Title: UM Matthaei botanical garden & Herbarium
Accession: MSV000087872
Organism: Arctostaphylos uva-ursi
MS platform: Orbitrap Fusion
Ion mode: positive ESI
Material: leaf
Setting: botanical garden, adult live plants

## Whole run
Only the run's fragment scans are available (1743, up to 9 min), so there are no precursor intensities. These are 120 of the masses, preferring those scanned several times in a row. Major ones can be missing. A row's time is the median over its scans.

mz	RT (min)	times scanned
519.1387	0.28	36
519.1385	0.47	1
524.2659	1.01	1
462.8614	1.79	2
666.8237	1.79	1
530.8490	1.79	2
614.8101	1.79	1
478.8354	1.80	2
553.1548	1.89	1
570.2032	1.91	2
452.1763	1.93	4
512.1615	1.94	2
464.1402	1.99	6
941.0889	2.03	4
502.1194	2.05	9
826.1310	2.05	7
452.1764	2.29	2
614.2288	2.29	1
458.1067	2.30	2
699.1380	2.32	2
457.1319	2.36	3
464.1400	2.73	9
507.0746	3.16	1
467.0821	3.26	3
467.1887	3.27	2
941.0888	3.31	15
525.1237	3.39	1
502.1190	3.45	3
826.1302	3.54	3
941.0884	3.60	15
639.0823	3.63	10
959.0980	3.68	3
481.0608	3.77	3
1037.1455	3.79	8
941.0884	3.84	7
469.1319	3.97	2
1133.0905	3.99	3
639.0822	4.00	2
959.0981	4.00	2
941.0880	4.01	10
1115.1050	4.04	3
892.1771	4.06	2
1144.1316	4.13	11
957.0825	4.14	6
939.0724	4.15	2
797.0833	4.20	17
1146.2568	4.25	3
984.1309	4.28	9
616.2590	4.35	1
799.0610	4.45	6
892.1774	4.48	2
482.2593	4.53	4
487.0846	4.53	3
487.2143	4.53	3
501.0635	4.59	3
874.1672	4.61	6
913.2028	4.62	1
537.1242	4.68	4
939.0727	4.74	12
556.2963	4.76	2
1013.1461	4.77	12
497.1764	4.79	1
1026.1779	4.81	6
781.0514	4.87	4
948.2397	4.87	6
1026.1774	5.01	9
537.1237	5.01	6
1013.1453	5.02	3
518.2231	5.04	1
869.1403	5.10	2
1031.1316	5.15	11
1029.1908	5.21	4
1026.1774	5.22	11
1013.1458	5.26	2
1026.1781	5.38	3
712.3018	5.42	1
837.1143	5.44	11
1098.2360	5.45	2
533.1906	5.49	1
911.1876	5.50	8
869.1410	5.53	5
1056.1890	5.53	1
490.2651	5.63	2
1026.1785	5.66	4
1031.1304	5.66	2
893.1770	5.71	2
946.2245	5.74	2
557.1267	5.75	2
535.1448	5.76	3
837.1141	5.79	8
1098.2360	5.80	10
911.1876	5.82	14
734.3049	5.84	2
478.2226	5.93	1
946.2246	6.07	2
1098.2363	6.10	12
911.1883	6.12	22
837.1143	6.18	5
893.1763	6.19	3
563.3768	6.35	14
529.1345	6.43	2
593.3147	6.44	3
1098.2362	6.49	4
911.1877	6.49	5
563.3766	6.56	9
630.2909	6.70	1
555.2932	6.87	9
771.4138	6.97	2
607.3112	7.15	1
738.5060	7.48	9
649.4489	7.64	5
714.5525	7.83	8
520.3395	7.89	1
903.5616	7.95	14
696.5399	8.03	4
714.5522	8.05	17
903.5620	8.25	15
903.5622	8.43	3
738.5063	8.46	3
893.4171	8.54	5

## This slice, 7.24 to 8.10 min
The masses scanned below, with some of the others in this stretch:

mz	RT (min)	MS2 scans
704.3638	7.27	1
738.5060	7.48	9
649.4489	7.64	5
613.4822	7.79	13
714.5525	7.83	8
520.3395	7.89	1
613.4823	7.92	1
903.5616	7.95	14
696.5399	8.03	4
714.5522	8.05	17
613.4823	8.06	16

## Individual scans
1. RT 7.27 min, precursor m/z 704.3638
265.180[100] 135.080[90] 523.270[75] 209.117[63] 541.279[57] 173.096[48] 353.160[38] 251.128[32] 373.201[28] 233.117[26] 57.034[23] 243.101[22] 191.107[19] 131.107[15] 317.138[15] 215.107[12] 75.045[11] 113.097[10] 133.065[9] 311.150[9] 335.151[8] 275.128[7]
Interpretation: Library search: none. Tentative formulas, best first: C37H54NO12+, score 0.56. Top candidate: [M+NH4]+ of C37H50O12. Assuming C37H54NO12+: peaks explained: 541.279 C31H41O8+, 523.270 C31H39O7+, 373.201 C22H29O5+, 353.160 C18H25O7+, 335.151 C18H23O6+, 317.138 C18H21O5+, 311.150 C16H23O6+, 275.128 C16H19O4+, 265.180 C16H25O3+, 251.128 C14H19O4+, 243.101 C15H15O3+, 233.117 C14H17O3+, 215.107 C14H15O2+, 209.117 C12H17O3+, 191.107 C12H15O2+, 173.096 C12H13O+, 135.080 C9H11O+, 133.065 C9H9O+, 131.107 C7H15O2+, 113.097 C7H13O+, 75.045 C3H7O2+, 57.034 C3H5O+.

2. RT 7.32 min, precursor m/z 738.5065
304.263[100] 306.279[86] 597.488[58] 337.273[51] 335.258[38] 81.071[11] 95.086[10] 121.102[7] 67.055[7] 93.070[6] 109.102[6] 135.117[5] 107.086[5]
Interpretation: Level 3: PE 36:5 | C41H72NO8P | [M+H]+.
Fragment ions: m/z 67.055 C5H7+; m/z 81.071 C6H9+; m/z 93.070 C7H9+; m/z 95.086 C7H11+; m/z 107.086 C8H11+; m/z 109.102 C8H13+; m/z 121.102 C9H13+; m/z 135.117 C10H15+; m/z 304.263 C20H34NO+; m/z 306.279 C20H36NO+; m/z 335.258 C21H35O3+; m/z 337.273 C21H37O3+; m/z 597.488 C39H65O4+ (loss of C2H8NO4P)

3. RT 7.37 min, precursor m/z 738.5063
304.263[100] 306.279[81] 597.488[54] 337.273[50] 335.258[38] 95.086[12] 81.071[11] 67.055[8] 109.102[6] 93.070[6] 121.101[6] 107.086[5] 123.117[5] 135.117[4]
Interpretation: phosphatidylethanolamine; PE 36:5; C41H72NO8P; [M+H]+.
Fragment ions: m/z 67.055 C5H7+; m/z 81.071 C6H9+; m/z 93.070 C7H9+; m/z 95.086 C7H11+; m/z 107.086 C8H11+; m/z 109.102 C8H13+; m/z 121.101 C9H13+; m/z 123.117 C9H15+; m/z 135.117 C10H15+; m/z 304.263 C20H34NO+; m/z 306.279 C20H36NO+; m/z 335.258 C21H35O3+; m/z 337.273 C21H37O3+; m/z 597.488 C39H65O4+ (loss of C2H8NO4P)

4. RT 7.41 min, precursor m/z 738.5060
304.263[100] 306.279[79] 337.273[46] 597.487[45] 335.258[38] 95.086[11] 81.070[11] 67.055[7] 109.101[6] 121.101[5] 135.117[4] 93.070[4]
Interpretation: Lipid: PE 36:5 (C41H72NO8P, [M+H]+). Only the total of carbons and double bonds is known.
Fragment ions: m/z 67.055 C5H7+; m/z 81.070 C6H9+; m/z 93.070 C7H9+; m/z 95.086 C7H11+; m/z 109.101 C8H13+; m/z 121.101 C9H13+; m/z 135.117 C10H15+; m/z 304.263 C20H34NO+; m/z 306.279 C20H36NO+; m/z 335.258 C21H35O3+; m/z 337.273 C21H37O3+; m/z 597.487 C39H65O4+ (loss of C2H8NO4P)

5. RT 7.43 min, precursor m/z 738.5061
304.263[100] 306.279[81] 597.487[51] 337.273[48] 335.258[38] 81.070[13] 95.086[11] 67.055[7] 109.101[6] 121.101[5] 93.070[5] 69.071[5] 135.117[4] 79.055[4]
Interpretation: PE 36:5, C41H72NO8P, [M+H]+; phosphatidylethanolamine by its class-specific fragments. Sum composition; the individual chains are not resolved.
Fragment ions: m/z 67.055 C5H7+; m/z 69.071 C5H9+; m/z 79.055 C6H7+; m/z 81.070 C6H9+; m/z 93.070 C7H9+; m/z 95.086 C7H11+; m/z 109.101 C8H13+; m/z 121.101 C9H13+; m/z 135.117 C10H15+; m/z 304.263 C20H34NO+; m/z 306.279 C20H36NO+; m/z 335.258 C21H35O3+; m/z 337.273 C21H37O3+; m/z 597.487 C39H65O4+ (loss of C2H8NO4P)

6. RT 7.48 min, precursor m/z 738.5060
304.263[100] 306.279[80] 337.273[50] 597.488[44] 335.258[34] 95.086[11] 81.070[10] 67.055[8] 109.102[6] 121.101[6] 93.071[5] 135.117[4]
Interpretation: Lipid: PE 36:5 (C41H72NO8P, [M+H]+).
Fragment ions: m/z 67.055 C5H7+; m/z 81.070 C6H9+; m/z 93.071 C7H9+; m/z 95.086 C7H11+; m/z 109.102 C8H13+; m/z 121.101 C9H13+; m/z 135.117 C10H15+; m/z 304.263 C20H34NO+; m/z 306.279 C20H36NO+; m/z 335.258 C21H35O3+; m/z 337.273 C21H37O3+; m/z 597.488 C39H65O4+ (loss of C2H8NO4P)

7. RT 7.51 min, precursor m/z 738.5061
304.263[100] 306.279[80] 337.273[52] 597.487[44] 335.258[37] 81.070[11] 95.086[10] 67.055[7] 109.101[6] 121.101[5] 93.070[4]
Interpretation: [M+H]+ of PE 36:5, C41H72NO8P (rule-based lipid annotation). Only the total of carbons and double bonds is known.
Fragment ions: m/z 67.055 C5H7+; m/z 81.070 C6H9+; m/z 93.070 C7H9+; m/z 95.086 C7H11+; m/z 109.101 C8H13+; m/z 121.101 C9H13+; m/z 304.263 C20H34NO+; m/z 306.279 C20H36NO+; m/z 335.258 C21H35O3+; m/z 337.273 C21H37O3+; m/z 597.487 C39H65O4+ (loss of C2H8NO4P)

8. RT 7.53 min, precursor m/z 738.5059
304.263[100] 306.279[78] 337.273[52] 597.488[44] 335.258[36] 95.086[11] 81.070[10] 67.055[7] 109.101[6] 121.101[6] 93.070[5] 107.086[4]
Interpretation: Fragments are those of a phosphatidylethanolamine. Mass fits PE 36:5, C41H72NO8P, as [M+H]+. Sum composition; the individual chains are not resolved.
Fragment ions: m/z 67.055 C5H7+; m/z 81.070 C6H9+; m/z 93.070 C7H9+; m/z 95.086 C7H11+; m/z 107.086 C8H11+; m/z 109.101 C8H13+; m/z 121.101 C9H13+; m/z 304.263 C20H34NO+; m/z 306.279 C20H36NO+; m/z 335.258 C21H35O3+; m/z 337.273 C21H37O3+; m/z 597.488 C39H65O4+ (loss of C2H8NO4P)

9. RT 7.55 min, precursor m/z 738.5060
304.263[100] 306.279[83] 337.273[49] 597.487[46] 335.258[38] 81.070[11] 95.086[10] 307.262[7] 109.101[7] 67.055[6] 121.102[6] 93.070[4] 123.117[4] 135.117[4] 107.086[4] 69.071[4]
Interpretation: Level 3: PE 36:5 | C41H72NO8P | [M+H]+.
Fragment ions: m/z 67.055 C5H7+; m/z 69.071 C5H9+; m/z 81.070 C6H9+; m/z 93.070 C7H9+; m/z 95.086 C7H11+; m/z 107.086 C8H11+; m/z 109.101 C8H13+; m/z 121.102 C9H13+; m/z 123.117 C9H15+; m/z 135.117 C10H15+; m/z 304.263 C20H34NO+; m/z 306.279 C20H36NO+; m/z 307.262 C20H35O2+; m/z 335.258 C21H35O3+; m/z 337.273 C21H37O3+; m/z 597.487 C39H65O4+ (loss of C2H8NO4P)

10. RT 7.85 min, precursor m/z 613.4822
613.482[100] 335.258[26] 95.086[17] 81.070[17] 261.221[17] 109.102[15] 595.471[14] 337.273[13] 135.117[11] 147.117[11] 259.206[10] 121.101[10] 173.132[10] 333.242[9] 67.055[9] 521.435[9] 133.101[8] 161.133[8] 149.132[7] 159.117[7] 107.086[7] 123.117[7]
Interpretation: Likely formula C39H64O5 ([M+H]+, ion C39H65O5+). Class: Glycerolipids.
Fragment ions: m/z 67.055 C5H7+; m/z 81.070 C6H9+; m/z 95.086 C7H11+; m/z 107.086 C8H11+; m/z 109.102 C8H13+; m/z 121.101 C9H13+; m/z 123.117 C9H15+; m/z 133.101 C10H13+; m/z 135.117 C10H15+; m/z 147.117 C11H15+; m/z 149.132 C11H17+; m/z 159.117 C12H15+; m/z 161.133 C12H17+; m/z 173.132 C13H17+; m/z 259.206 C18H27O+; m/z 261.221 C18H29O+; m/z 333.242 C21H33O3+; m/z 335.258 C21H35O3+; m/z 337.273 C21H37O3+; m/z 521.435 C36H57O2+ (loss of C3H8O3); m/z 595.471 C39H63O4+ (loss of H2O); m/z 613.482 C39H65O5+ (precursor)

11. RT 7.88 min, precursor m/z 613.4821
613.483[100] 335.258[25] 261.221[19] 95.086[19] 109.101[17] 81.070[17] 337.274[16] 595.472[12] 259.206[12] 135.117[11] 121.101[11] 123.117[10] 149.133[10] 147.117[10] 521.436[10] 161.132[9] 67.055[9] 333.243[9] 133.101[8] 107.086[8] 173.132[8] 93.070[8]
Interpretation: Likely formula C39H64O5 ([M+H]+, ion C39H65O5+).
Fragment ions: m/z 67.055 C5H7+; m/z 81.070 C6H9+; m/z 93.070 C7H9+; m/z 95.086 C7H11+; m/z 107.086 C8H11+; m/z 109.101 C8H13+; m/z 121.101 C9H13+; m/z 123.117 C9H15+; m/z 133.101 C10H13+; m/z 135.117 C10H15+; m/z 147.117 C11H15+; m/z 149.133 C11H17+; m/z 161.132 C12H17+; m/z 173.132 C13H17+; m/z 259.206 C18H27O+; m/z 261.221 C18H29O+; m/z 333.243 C21H33O3+; m/z 335.258 C21H35O3+; m/z 337.274 C21H37O3+; m/z 521.436 C36H57O2+ (loss of C3H8O3); m/z 595.472 C39H63O4+ (loss of H2O); m/z 613.483 C39H65O5+ (precursor)

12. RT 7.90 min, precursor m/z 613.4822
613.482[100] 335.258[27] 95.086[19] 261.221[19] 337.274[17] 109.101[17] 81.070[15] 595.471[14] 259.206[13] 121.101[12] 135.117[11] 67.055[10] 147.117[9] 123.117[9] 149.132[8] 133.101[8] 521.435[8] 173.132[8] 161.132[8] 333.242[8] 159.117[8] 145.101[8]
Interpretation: Likely formula C39H64O5 ([M+H]+, ion C39H65O5+). Class: Glycerolipids.
Fragment ions: m/z 67.055 C5H7+; m/z 81.070 C6H9+; m/z 95.086 C7H11+; m/z 109.101 C8H13+; m/z 121.101 C9H13+; m/z 123.117 C9H15+; m/z 133.101 C10H13+; m/z 135.117 C10H15+; m/z 145.101 C11H13+; m/z 147.117 C11H15+; m/z 149.132 C11H17+; m/z 159.117 C12H15+; m/z 161.132 C12H17+; m/z 173.132 C13H17+; m/z 259.206 C18H27O+; m/z 261.221 C18H29O+; m/z 333.242 C21H33O3+; m/z 335.258 C21H35O3+; m/z 337.274 C21H37O3+; m/z 521.435 C36H57O2+ (loss of C3H8O3); m/z 595.471 C39H63O4+ (loss of H2O); m/z 613.482 C39H65O5+ (precursor)

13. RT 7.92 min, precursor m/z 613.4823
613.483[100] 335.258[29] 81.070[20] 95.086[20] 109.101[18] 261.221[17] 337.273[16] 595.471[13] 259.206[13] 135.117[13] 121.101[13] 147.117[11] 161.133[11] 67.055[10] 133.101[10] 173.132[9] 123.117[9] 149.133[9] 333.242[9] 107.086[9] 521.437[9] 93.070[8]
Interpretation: Likely formula C39H64O5 ([M+H]+, ion C39H65O5+). Class: Glycerolipids.
Fragment ions: m/z 67.055 C5H7+; m/z 81.070 C6H9+; m/z 93.070 C7H9+; m/z 95.086 C7H11+; m/z 107.086 C8H11+; m/z 109.101 C8H13+; m/z 121.101 C9H13+; m/z 123.117 C9H15+; m/z 133.101 C10H13+; m/z 135.117 C10H15+; m/z 147.117 C11H15+; m/z 149.133 C11H17+; m/z 161.133 C12H17+; m/z 173.132 C13H17+; m/z 259.206 C18H27O+; m/z 261.221 C18H29O+; m/z 333.242 C21H33O3+; m/z 335.258 C21H35O3+; m/z 337.273 C21H37O3+; m/z 521.437 C36H57O2+ (loss of C3H8O3); m/z 595.471 C39H63O4+ (loss of H2O); m/z 613.483 C39H65O5+ (precursor)

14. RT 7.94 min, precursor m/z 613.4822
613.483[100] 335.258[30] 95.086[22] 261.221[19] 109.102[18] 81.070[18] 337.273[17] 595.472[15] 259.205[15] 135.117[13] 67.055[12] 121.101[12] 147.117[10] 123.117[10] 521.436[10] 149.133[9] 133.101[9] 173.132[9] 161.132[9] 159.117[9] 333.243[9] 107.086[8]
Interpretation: Likely formula C39H64O5 ([M+H]+, ion C39H65O5+). Class: Glycerolipids.
Fragment ions: m/z 67.055 C5H7+; m/z 81.070 C6H9+; m/z 95.086 C7H11+; m/z 107.086 C8H11+; m/z 109.102 C8H13+; m/z 121.101 C9H13+; m/z 123.117 C9H15+; m/z 133.101 C10H13+; m/z 135.117 C10H15+; m/z 147.117 C11H15+; m/z 149.133 C11H17+; m/z 159.117 C12H15+; m/z 161.132 C12H17+; m/z 173.132 C13H17+; m/z 259.205 C18H27O+; m/z 261.221 C18H29O+; m/z 333.243 C21H33O3+; m/z 335.258 C21H35O3+; m/z 337.273 C21H37O3+; m/z 521.436 C36H57O2+ (loss of C3H8O3); m/z 595.472 C39H63O4+ (loss of H2O); m/z 613.483 C39H65O5+ (precursor)

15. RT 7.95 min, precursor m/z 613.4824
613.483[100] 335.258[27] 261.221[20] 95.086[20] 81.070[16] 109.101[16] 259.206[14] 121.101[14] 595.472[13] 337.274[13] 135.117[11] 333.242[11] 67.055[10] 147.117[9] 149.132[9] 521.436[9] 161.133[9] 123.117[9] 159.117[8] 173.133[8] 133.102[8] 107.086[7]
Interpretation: Likely formula C39H64O5 ([M+H]+, ion C39H65O5+). Class: Glycerolipids.
Fragment ions: m/z 67.055 C5H7+; m/z 81.070 C6H9+; m/z 95.086 C7H11+; m/z 107.086 C8H11+; m/z 109.101 C8H13+; m/z 121.101 C9H13+; m/z 123.117 C9H15+; m/z 133.102 C10H13+; m/z 135.117 C10H15+; m/z 147.117 C11H15+; m/z 149.132 C11H17+; m/z 159.117 C12H15+; m/z 161.133 C12H17+; m/z 173.133 C13H17+; m/z 259.206 C18H27O+; m/z 261.221 C18H29O+; m/z 333.242 C21H33O3+; m/z 335.258 C21H35O3+; m/z 337.274 C21H37O3+; m/z 521.436 C36H57O2+ (loss of C3H8O3); m/z 595.472 C39H63O4+ (loss of H2O); m/z 613.483 C39H65O5+ (precursor)

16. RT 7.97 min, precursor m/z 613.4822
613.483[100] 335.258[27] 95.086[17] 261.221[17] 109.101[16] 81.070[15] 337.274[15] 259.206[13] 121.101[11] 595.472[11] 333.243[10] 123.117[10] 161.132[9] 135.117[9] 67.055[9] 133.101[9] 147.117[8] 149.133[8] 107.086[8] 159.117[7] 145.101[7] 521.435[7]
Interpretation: Likely formula C39H64O5 ([M+H]+, ion C39H65O5+). Class: Glycerolipids.
Fragment ions: m/z 67.055 C5H7+; m/z 81.070 C6H9+; m/z 95.086 C7H11+; m/z 107.086 C8H11+; m/z 109.101 C8H13+; m/z 121.101 C9H13+; m/z 123.117 C9H15+; m/z 133.101 C10H13+; m/z 135.117 C10H15+; m/z 145.101 C11H13+; m/z 147.117 C11H15+; m/z 149.133 C11H17+; m/z 159.117 C12H15+; m/z 161.132 C12H17+; m/z 259.206 C18H27O+; m/z 261.221 C18H29O+; m/z 333.243 C21H33O3+; m/z 335.258 C21H35O3+; m/z 337.274 C21H37O3+; m/z 521.435 C36H57O2+ (loss of C3H8O3); m/z 595.472 C39H63O4+ (loss of H2O); m/z 613.483 C39H65O5+ (precursor)

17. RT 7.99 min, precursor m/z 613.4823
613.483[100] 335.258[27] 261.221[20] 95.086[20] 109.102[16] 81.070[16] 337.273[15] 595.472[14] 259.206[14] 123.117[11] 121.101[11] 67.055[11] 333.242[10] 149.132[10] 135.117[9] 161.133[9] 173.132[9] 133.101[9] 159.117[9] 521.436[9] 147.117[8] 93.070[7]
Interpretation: Likely formula C39H64O5 ([M+H]+, ion C39H65O5+).
Fragment ions: m/z 67.055 C5H7+; m/z 81.070 C6H9+; m/z 93.070 C7H9+; m/z 95.086 C7H11+; m/z 109.102 C8H13+; m/z 121.101 C9H13+; m/z 123.117 C9H15+; m/z 133.101 C10H13+; m/z 135.117 C10H15+; m/z 147.117 C11H15+; m/z 149.132 C11H17+; m/z 159.117 C12H15+; m/z 161.133 C12H17+; m/z 173.132 C13H17+; m/z 259.206 C18H27O+; m/z 261.221 C18H29O+; m/z 333.242 C21H33O3+; m/z 335.258 C21H35O3+; m/z 337.273 C21H37O3+; m/z 521.436 C36H57O2+ (loss of C3H8O3); m/z 595.472 C39H63O4+ (loss of H2O); m/z 613.483 C39H65O5+ (precursor)

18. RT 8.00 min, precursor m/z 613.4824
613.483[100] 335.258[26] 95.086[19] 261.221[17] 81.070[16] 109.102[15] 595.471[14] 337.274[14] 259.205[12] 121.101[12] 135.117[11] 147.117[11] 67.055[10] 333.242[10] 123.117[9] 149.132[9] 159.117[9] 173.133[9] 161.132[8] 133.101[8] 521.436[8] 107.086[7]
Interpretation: Likely formula C39H64O5 ([M+H]+, ion C39H65O5+). Class: Glycerolipids.
Fragment ions: m/z 67.055 C5H7+; m/z 81.070 C6H9+; m/z 95.086 C7H11+; m/z 107.086 C8H11+; m/z 109.102 C8H13+; m/z 121.101 C9H13+; m/z 123.117 C9H15+; m/z 133.101 C10H13+; m/z 135.117 C10H15+; m/z 147.117 C11H15+; m/z 149.132 C11H17+; m/z 159.117 C12H15+; m/z 161.132 C12H17+; m/z 173.133 C13H17+; m/z 259.205 C18H27O+; m/z 261.221 C18H29O+; m/z 333.242 C21H33O3+; m/z 335.258 C21H35O3+; m/z 337.274 C21H37O3+; m/z 521.436 C36H57O2+ (loss of C3H8O3); m/z 595.471 C39H63O4+ (loss of H2O); m/z 613.483 C39H65O5+ (precursor)

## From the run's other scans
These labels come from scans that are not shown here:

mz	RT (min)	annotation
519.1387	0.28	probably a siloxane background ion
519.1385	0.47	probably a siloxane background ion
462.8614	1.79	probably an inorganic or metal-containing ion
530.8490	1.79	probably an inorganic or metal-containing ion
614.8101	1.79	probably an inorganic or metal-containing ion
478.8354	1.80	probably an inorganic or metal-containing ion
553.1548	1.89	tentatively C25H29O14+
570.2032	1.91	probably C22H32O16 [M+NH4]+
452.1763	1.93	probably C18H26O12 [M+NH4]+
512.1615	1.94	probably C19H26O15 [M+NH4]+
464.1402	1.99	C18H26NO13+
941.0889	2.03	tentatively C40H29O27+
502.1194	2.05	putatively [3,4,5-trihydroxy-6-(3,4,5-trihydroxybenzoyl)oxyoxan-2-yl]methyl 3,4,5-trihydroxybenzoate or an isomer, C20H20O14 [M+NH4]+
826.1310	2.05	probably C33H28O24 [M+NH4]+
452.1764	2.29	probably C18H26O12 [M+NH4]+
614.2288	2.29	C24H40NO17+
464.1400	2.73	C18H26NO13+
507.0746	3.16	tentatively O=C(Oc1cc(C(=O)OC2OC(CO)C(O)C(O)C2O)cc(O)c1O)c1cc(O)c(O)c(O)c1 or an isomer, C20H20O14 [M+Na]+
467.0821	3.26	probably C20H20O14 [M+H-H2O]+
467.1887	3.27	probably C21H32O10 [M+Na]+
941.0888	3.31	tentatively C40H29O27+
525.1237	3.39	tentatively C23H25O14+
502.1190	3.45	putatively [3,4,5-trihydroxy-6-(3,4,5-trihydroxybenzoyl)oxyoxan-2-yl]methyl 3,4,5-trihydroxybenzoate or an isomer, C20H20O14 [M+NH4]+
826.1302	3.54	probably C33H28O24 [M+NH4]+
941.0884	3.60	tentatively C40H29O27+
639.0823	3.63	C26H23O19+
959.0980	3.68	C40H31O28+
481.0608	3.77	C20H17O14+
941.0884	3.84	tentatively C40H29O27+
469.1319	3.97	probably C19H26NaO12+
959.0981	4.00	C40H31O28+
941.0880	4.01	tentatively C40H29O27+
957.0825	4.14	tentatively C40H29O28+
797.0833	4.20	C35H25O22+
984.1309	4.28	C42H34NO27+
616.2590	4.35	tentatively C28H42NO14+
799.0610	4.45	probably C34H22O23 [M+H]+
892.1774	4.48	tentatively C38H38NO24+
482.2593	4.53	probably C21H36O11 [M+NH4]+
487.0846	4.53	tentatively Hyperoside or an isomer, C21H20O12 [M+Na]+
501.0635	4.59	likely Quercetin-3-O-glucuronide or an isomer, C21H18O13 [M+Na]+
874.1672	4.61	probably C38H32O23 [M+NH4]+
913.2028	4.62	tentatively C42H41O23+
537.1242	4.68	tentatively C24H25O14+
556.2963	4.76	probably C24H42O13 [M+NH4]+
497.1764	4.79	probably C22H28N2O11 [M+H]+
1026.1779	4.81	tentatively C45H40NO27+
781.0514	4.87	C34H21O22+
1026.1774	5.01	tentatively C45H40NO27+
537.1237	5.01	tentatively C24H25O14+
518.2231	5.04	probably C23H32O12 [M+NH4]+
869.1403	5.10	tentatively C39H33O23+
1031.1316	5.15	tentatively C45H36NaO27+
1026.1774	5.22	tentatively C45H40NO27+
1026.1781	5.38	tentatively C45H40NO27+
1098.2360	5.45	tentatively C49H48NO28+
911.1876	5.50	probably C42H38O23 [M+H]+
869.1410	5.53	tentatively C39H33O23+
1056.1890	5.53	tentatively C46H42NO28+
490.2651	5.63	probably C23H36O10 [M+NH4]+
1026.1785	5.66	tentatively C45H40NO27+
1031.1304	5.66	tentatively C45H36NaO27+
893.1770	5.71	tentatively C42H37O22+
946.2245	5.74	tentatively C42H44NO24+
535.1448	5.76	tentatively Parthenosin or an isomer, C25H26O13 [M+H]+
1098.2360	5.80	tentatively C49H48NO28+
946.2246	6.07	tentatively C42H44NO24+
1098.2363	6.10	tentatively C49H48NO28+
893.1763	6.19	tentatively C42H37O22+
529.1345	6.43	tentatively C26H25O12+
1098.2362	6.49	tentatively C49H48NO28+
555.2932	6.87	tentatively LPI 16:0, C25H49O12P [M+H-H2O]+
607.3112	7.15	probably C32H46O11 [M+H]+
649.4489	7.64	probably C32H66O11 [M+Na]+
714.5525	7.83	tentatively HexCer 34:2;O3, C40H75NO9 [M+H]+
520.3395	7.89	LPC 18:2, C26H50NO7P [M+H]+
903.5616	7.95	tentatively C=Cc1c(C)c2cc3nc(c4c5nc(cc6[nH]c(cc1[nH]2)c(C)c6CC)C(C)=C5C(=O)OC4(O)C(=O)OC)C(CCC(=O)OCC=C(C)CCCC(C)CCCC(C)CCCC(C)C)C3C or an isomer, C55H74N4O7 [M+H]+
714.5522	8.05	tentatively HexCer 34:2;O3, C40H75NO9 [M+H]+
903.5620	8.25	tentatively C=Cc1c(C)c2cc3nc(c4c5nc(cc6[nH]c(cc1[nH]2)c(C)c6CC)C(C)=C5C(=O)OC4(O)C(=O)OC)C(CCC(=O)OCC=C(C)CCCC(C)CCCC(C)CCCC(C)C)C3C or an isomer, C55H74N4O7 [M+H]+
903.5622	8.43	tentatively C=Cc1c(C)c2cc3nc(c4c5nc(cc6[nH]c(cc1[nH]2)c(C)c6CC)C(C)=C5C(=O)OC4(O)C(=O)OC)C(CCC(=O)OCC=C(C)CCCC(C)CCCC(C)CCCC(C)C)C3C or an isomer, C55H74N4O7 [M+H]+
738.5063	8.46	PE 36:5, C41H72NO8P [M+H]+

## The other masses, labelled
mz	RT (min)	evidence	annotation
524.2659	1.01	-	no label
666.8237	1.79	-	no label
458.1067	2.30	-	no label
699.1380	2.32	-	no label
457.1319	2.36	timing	probably [M+Na]+ of the molecule that gives 452.1764 (C18H26O12)
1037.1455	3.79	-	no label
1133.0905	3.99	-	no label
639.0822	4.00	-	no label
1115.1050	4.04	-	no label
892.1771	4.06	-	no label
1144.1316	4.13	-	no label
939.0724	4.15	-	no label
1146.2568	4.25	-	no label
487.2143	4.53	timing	probably [M+Na]+ of the molecule that gives 482.2593 (C21H36O11)
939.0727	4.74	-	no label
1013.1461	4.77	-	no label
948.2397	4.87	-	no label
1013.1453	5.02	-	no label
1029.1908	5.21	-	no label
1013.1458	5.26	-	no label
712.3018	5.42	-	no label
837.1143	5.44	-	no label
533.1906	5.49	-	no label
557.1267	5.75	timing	probably [M+Na]+ of the molecule that gives 535.1448 (tentatively Parthenosin or an isomer)
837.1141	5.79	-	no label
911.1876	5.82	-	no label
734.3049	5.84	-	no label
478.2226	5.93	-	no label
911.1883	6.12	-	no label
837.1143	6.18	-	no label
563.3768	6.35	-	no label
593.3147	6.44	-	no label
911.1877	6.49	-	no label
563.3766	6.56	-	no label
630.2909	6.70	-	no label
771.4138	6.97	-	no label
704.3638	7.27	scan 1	no label
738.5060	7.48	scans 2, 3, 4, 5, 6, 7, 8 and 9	PE 36:5, C41H72NO8P [M+H]+
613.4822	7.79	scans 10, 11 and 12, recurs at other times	probably C39H64O5 [M+H]+ (perhaps background, or a peak's tail)
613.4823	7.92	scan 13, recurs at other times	probably C39H64O5 [M+H]+ (perhaps background, or a peak's tail)
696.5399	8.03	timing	probably [M+H-H2O]+ of the molecule that gives 714.5522 (tentatively HexCer 34:2;O3)
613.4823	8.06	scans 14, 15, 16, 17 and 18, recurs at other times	probably C39H64O5 [M+H]+ (perhaps background, or a peak's tail)
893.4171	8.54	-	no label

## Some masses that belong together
- At 2.29 min, 2 masses probably come from one molecule, C18H26O12: 452.1764 [M+NH4]+ and 457.1319 [M+Na]+.
- At 4.53 min, 2 masses probably come from one molecule, C21H36O11: 482.2593 [M+NH4]+ and 487.2143 [M+Na]+.
- At 5.76 min, 2 masses probably come from one molecule, tentatively Parthenosin or an isomer (C25H26O13): 535.1448 [M+H]+ and 557.1267 [M+Na]+.
- At 8.05 min, 2 masses probably come from one molecule, tentatively HexCer 34:2;O3 (C40H75NO9): 714.5522 [M+H]+ and 696.5399 [M+H-H2O]+.